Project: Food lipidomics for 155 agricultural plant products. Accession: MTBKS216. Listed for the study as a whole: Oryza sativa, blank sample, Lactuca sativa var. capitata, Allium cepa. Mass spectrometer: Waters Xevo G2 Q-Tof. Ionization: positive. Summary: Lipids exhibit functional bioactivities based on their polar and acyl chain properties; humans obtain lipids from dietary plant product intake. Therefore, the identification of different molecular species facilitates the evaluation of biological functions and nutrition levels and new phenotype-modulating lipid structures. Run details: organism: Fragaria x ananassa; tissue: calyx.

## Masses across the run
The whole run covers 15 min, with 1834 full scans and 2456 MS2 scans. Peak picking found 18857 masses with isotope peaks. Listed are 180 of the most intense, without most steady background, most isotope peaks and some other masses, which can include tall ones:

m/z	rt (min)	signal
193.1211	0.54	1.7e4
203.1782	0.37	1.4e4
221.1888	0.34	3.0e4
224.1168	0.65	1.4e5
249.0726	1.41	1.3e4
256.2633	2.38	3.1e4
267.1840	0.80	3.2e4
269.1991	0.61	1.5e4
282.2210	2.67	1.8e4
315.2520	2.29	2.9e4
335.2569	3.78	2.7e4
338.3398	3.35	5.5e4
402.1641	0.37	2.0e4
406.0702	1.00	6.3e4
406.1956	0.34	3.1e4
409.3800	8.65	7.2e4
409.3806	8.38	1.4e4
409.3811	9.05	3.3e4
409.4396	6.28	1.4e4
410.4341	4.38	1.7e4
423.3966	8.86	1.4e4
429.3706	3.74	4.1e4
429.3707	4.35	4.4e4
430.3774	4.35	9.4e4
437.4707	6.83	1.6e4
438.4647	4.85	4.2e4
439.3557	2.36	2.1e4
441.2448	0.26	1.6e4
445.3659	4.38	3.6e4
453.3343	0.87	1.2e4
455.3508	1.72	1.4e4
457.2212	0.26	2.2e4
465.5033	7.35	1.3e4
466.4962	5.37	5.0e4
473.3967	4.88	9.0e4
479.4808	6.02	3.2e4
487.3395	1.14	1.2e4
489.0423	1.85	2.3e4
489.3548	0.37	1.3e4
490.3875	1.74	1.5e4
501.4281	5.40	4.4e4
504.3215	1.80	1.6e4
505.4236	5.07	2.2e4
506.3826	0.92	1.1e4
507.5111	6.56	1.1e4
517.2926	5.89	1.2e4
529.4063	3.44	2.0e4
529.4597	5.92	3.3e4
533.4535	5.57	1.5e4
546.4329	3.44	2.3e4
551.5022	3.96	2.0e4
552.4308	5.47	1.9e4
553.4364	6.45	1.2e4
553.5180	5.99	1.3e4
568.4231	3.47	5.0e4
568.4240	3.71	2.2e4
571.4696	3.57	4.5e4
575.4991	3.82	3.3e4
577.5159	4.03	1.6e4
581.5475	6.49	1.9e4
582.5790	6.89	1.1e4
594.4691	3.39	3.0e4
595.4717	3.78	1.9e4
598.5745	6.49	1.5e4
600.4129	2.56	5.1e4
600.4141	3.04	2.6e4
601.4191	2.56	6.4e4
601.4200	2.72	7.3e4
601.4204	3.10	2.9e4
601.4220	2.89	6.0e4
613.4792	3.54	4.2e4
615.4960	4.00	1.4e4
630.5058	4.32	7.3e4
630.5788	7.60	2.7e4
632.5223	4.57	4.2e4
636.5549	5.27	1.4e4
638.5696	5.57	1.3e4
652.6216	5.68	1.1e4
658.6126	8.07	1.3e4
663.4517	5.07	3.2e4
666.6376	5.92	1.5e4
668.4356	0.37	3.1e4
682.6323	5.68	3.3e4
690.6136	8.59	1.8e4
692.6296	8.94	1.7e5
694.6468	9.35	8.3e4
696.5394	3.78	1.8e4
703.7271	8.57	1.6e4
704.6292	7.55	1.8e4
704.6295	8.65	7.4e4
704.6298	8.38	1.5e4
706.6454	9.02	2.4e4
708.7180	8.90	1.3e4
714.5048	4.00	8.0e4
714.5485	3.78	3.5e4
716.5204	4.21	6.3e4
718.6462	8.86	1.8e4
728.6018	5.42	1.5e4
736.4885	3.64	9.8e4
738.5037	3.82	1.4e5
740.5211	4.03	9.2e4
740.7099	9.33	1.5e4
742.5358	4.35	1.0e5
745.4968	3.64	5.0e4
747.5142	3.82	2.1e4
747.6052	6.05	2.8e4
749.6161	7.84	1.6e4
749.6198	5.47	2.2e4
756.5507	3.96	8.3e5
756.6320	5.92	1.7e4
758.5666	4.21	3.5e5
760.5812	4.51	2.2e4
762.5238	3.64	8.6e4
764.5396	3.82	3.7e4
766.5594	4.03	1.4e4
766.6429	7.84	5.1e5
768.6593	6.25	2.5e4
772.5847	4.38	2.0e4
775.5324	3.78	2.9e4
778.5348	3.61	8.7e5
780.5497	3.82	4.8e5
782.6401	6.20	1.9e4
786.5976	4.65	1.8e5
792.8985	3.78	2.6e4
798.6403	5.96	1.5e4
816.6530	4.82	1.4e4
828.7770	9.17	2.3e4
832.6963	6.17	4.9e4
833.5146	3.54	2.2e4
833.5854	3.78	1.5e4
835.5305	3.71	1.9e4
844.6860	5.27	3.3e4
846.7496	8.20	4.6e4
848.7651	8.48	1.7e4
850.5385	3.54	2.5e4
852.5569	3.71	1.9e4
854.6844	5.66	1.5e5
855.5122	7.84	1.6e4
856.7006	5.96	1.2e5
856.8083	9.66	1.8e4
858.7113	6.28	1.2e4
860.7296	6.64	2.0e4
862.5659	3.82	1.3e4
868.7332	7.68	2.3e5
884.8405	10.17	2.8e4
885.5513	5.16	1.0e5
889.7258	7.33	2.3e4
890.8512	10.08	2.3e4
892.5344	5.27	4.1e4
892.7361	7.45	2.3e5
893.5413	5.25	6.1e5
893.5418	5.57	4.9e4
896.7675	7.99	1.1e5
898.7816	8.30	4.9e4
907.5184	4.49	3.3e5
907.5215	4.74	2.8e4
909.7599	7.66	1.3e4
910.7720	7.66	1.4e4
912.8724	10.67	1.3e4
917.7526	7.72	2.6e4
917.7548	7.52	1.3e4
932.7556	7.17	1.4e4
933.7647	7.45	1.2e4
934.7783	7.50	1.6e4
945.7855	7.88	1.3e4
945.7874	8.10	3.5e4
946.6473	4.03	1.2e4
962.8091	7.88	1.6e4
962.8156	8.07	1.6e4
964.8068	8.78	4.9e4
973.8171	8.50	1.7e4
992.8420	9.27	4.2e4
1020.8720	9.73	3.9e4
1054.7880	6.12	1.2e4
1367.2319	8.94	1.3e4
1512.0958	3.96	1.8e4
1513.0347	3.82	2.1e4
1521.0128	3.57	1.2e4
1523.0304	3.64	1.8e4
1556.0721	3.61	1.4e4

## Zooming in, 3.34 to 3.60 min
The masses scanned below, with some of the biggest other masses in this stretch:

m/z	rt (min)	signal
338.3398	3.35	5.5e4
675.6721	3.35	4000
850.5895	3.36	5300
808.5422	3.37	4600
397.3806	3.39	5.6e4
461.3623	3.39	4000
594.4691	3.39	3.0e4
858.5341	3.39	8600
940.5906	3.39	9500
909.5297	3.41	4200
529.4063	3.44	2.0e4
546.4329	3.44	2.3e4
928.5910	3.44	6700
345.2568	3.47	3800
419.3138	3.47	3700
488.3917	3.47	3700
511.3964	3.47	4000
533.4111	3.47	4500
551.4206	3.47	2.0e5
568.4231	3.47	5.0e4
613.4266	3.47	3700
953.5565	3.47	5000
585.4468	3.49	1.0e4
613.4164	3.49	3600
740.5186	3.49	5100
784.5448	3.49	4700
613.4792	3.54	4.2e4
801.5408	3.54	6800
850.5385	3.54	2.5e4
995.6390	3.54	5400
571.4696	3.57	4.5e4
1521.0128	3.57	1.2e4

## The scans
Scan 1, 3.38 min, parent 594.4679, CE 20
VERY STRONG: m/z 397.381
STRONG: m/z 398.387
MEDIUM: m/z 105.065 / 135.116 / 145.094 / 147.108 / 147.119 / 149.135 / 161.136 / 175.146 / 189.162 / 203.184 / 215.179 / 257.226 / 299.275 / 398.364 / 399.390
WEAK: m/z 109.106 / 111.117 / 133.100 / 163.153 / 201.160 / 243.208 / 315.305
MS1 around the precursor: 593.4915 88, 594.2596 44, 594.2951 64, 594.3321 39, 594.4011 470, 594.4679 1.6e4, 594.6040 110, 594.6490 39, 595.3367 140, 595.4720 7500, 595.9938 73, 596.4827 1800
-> Likely formula C35H60O6 ([M+NH4]+, ion C35H64NO6+). Likely class: Steroids and steroid derivatives.
Chance of each structure for C35H60O6 [M+NH4]+: Daucosterol, CCC(CCC(C)C1CCC2C3CC=C4CC(OC5OC(CO)C(O)C(O)C5O)CCC4(C)C3CCC12C)C(C)C 0.26 | CCC(CCC(C)C1CCC2C3CC=C4C(OC5OC(CO)C(O)C(O)C5O)CCCC4(C)C3CCC12C)C(C)C 0.04 | something else 0.70
Fragment ions: 111.117 = C8H15+ | 133.100 = C10H13+ | 135.116 = C10H15+ | 175.146 = C13H19+ | 189.162 = C14H21+ | 215.179 = C16H23+ | 257.226 = C19H29+ | 299.275 = C22H35+ | 315.305 = C23H39+ | 397.381 = C29H49+ | 398.364 = C24H48NO3+

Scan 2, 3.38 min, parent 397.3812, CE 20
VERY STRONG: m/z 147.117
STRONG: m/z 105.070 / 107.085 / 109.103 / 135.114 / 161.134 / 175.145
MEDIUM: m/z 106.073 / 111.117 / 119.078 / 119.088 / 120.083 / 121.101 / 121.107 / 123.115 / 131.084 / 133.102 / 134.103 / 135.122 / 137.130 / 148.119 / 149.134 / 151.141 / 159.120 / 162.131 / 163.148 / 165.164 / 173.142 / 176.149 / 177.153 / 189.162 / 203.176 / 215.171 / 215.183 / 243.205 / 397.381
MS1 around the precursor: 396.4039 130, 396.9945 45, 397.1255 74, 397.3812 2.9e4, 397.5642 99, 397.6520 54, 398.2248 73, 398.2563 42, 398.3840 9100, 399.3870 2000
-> Appears at about the same time as scan 1, whose fragments include this mass, so it may be a piece broken off in the ion source. Without that clue: Ion formula C29H49+; adduct and structure open. Possibly formed in the source.
Fragment ions: 105.070 = C8H9+ | 107.085 = C8H11+ | 111.117 = C8H15+ | 121.101 = C9H13+ | 123.115 = C9H15+ | 131.084 = C10H11+ | 133.102 = C10H13+ | 147.117 = C11H15+ | 149.134 = C11H17+ | 161.134 = C12H17+ | 163.148 = C12H19+ | 165.164 = C12H21+ | 189.162 = C14H21+ | 397.381 = C29H49+ (precursor)

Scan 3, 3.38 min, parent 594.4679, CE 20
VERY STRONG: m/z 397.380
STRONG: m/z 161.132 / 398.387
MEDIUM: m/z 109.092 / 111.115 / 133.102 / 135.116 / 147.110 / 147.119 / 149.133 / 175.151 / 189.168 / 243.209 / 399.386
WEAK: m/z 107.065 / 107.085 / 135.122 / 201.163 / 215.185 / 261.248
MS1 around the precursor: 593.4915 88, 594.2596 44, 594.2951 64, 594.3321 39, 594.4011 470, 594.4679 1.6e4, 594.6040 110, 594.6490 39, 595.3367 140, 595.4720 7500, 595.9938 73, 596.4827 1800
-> Likely formula C35H60O6 ([M+NH4]+, ion C35H64NO6+). Likely class: Steroids and steroid derivatives.
Fragment ions: 107.085 = C8H11+ | 133.102 = C10H13+ | 135.116 = C10H15+ | 149.133 = C11H17+ | 161.132 = C12H17+ | 201.163 = C15H21+ | 243.209 = C18H27+ | 397.380 = C29H49+

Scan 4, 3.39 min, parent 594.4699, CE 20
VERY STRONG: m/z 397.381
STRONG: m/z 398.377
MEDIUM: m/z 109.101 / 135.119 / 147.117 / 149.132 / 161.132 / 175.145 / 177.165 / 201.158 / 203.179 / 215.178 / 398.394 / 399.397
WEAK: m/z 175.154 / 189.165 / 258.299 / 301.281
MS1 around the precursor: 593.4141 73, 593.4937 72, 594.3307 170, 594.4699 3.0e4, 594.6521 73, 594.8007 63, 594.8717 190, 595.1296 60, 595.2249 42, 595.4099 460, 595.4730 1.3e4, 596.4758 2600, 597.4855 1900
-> Ion formula C35H64NO6+; adduct and structure open.
Fragment ions: 109.101 = C8H13+ | 147.117 = C11H15+ | 149.132 = C11H17+ | 161.132 = C12H17+ | 177.165 = C13H21+ | 189.165 = C14H21+ | 203.179 = C15H23+ | 215.178 = C16H23+ | 397.381 = C29H49+ | 398.377 = C28H48N+

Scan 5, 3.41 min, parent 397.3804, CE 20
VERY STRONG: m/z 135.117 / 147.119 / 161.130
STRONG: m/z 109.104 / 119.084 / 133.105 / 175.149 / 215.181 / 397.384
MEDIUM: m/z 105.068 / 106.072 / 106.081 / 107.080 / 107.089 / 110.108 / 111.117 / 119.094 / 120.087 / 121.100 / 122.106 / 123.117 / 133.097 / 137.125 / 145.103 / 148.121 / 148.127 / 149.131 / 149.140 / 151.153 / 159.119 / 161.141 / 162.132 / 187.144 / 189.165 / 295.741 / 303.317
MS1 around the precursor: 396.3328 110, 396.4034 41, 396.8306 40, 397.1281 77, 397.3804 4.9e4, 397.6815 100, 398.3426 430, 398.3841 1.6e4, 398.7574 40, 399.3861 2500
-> Appears at about the same time as scan 1, whose fragments include this mass, so it may be a piece formed before the scan. From this scan alone: Ion formula C29H49+; adduct and structure open. Possibly formed in the source. Some main peaks are unassigned, so the spectrum may be mixed.

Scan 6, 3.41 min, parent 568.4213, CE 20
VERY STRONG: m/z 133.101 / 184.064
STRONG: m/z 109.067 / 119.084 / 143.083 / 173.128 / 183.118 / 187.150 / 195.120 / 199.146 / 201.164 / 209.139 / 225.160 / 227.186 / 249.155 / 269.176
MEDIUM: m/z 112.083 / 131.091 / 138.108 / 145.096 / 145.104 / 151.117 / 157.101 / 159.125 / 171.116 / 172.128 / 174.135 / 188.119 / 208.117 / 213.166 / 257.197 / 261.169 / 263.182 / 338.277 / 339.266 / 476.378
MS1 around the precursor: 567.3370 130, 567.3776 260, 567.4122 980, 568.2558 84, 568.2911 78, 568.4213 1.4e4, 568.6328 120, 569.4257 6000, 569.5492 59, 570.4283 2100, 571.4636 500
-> Tentative composition C40H55O2+. The selected precursor is its M+1 isotope peak.

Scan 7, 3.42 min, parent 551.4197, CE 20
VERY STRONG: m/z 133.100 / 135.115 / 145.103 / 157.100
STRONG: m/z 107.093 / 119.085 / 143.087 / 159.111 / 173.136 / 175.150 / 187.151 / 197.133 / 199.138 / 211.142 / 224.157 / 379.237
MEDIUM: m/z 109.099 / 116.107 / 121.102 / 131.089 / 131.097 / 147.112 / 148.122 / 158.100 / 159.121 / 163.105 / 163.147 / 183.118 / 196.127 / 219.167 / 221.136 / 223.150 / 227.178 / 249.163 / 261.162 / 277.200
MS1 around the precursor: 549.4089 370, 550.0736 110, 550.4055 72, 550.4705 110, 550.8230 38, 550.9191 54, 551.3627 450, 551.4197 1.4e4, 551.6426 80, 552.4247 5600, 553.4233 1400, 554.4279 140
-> Tentative composition C40H55O+.
Fragment ions: 119.085 = C9H11+ | 121.102 = C9H13+ | 133.100 = C10H13+ | 135.115 = C10H15+ | 145.103 = C11H13+ | 157.100 = C12H13+ | 163.147 = C12H19+ | 183.118 = C14H15+ | 197.133 = C15H17+ | 223.150 = C17H19+ | 227.178 = C17H23+ | 249.163 = C19H21+ | 261.162 = C20H21+

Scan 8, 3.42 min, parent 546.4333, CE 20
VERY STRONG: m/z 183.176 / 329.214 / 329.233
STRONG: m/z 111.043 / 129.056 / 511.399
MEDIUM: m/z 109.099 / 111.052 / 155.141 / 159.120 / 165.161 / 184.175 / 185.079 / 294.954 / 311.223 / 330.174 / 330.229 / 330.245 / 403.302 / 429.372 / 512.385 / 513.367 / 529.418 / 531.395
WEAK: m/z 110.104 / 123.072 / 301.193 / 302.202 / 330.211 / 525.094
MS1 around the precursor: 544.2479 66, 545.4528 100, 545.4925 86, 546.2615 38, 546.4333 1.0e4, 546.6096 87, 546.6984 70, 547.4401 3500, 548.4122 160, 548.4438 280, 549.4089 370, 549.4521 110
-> Tentative composition C30H60NO7+.
Chance of each structure for C30H56O7 [M+NH4]+: CCCCCCCCCCCC(=O)OCC(OC(=O)CCCCCCCCCCC)C1OCC(O)C1O 0.20 | something else 0.80
Fragment ions: 111.043 = C6H7O2+ | 129.056 = C6H9O3+ | 155.141 = C10H19O+ | 185.079 = C9H13O4+ | 329.233 = C18H33O5+ | 330.229 = C17H32NO5+ | 403.302 = C22H43O6+ | 429.372 = C29H49O2+ | 511.399 = C30H55O6+

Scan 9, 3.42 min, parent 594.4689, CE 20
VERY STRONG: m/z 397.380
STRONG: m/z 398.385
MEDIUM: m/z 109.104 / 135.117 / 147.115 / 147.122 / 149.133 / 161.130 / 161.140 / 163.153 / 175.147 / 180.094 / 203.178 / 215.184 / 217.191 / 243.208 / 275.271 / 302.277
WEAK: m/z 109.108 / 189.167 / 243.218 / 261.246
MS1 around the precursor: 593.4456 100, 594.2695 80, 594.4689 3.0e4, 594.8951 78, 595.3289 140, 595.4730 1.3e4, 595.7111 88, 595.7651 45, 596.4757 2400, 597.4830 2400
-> [M+NH4]+ of C35H60O6; a weak lead is Daucosterol, CCC(CCC(C)C1CCC2C3CC=C4CC(OC5OC(CO)C(O)C(O)C5O)CCC4(C)C3CCC12C)C(C)C or something close to it.
Fragment ions: 135.117 = C10H15+ | 149.133 = C11H17+ | 175.147 = C13H19+ | 203.178 = C15H23+ | 243.208 = C18H27+ | 275.271 = C20H35+ | 397.380 = C29H49+

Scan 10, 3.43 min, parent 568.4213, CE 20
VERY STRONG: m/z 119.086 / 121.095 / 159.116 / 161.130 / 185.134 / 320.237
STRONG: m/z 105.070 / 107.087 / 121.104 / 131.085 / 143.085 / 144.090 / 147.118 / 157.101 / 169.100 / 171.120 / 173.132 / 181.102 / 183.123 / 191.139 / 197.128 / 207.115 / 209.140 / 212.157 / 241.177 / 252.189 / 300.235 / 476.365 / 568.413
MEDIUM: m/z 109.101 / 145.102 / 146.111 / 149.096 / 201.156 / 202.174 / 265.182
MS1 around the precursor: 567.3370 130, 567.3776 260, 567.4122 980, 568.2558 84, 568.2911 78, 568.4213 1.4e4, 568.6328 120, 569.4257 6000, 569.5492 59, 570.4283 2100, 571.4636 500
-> Tentative composition C40H55O2+. The selected precursor is its M+1 isotope peak.

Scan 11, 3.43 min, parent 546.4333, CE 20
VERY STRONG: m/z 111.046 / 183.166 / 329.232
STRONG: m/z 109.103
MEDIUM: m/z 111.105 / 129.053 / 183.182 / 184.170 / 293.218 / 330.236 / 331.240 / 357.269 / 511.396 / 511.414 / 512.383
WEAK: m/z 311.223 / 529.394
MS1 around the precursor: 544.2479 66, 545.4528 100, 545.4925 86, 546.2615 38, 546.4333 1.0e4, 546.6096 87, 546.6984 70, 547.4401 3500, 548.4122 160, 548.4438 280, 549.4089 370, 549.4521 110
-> Tentative composition C30H60NO7+. Some main peaks are unassigned, so the spectrum may be mixed.

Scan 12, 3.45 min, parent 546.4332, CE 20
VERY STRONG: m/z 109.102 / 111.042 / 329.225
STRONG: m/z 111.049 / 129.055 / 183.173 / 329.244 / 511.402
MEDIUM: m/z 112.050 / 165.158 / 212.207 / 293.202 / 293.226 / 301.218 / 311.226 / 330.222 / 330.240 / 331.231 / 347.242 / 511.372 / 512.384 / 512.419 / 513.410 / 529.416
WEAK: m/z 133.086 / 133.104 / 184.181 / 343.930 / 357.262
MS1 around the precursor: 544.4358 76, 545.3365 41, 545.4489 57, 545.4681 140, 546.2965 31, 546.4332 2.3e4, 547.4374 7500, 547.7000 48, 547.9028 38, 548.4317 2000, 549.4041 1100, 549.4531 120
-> Tentative composition C30H60NO7+.
Fragment ions: 109.102 = C8H13+ | 111.042 = C6H7O2+ | 129.055 = C6H9O3+ | 183.173 = C12H23O+ | 293.226 = C22H29+ | 347.242 = C18H35O6+ | 357.262 = C20H37O5+ | 511.402 = C30H55O6+ | 529.416 = C30H57O7+

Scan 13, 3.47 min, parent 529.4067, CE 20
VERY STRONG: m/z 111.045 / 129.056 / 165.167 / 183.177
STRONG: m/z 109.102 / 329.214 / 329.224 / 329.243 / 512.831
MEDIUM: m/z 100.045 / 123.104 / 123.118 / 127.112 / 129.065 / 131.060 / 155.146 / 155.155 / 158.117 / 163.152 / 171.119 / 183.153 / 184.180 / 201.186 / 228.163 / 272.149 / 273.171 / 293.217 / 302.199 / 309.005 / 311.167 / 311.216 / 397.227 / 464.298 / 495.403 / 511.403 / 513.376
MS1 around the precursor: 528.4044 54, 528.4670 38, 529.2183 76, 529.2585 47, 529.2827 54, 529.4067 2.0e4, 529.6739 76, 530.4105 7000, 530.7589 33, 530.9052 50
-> Appears at about the same time as scan 8, and together they fit one molecule, C30H56O7, as [M+NH4]+ there and [M+H]+ here. The ion is then C30H57O7+.

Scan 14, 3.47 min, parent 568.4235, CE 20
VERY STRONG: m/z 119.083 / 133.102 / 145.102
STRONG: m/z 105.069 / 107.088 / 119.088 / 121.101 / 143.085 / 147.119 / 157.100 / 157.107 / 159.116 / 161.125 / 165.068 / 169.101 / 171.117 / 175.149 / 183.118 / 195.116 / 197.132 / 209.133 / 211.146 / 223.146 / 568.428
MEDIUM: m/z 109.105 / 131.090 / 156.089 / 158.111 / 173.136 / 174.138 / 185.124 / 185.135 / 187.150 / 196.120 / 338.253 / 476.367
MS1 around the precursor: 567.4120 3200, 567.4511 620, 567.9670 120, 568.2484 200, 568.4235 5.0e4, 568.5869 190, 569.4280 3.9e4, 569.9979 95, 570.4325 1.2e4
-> Ion formula C40H55O2+; adduct and structure open. The selected precursor is its M+1 isotope peak.

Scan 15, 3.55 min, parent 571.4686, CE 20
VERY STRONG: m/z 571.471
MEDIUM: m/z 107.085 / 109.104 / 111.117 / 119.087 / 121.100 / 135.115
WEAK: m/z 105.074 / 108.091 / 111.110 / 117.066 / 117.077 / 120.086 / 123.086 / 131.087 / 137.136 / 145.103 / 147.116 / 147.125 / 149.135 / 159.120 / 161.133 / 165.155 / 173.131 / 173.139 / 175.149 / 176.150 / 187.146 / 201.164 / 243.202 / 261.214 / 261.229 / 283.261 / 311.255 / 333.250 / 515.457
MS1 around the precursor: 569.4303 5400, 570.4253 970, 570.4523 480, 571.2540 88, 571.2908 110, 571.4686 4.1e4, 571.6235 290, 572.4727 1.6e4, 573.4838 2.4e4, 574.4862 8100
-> Tentative composition C37H63O4+. This scan alone may not settle the call.
Fragment ions: 107.085 = C8H11+ | 111.117 = C8H15+ | 119.087 = C9H11+ | 121.100 = C9H13+ | 131.087 = C10H11+ | 135.115 = C10H15+ | 145.103 = C11H13+ | 147.116 = C11H15+ | 161.133 = C12H17+ | 173.131 = C13H17+ | 175.149 = C13H19+ | 201.164 = C15H21+ | 283.261 = C18H35O2+ | 311.255 = C19H35O3+ | 571.471 = C37H63O4+ (precursor)

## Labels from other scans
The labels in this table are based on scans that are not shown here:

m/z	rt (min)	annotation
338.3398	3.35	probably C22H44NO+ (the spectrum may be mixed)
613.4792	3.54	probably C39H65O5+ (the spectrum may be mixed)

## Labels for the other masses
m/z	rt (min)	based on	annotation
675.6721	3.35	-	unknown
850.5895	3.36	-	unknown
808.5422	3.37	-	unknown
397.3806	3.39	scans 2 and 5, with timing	C29H49+, probably an in-source fragment of the molecule that gives 594.4691 (tentatively Daucosterol or an isomer)
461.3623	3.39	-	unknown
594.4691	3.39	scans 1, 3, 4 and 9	tentatively Daucosterol or an isomer, C35H60O6 [M+NH4]+
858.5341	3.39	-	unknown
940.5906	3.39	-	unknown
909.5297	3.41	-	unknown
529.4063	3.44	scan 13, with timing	probably [M+H]+ of the molecule that gives 546.4329 (tentatively C30H56O7)
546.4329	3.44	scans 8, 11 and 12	tentatively C30H60NO7+, which with 529.4063 and 511.3964 fits [M+NH4]+ of C30H56O7
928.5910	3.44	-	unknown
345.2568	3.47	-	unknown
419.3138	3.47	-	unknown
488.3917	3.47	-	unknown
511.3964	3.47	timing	probably [M+H-H2O]+ of the molecule that gives 546.4329 (tentatively C30H56O7)
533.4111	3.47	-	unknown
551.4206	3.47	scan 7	tentatively C40H55O+
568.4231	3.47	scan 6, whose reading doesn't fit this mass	unknown
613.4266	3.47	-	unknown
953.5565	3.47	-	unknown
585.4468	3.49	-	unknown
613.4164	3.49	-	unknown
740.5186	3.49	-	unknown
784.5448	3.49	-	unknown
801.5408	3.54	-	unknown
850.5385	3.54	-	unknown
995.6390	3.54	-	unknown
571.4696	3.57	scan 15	tentatively C37H63O4+
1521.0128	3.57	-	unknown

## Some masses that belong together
- At 3.39 min, 2 masses probably come from one molecule, tentatively Daucosterol or an isomer (C35H60O6): 594.4691 [M+NH4]+ and 397.3806 fragment.
- At 3.44 min, 3 masses probably come from one molecule, C30H56O7: 546.4329 [M+NH4]+, 529.4063 [M+H]+ and 511.3964 [M+H-H2O]+.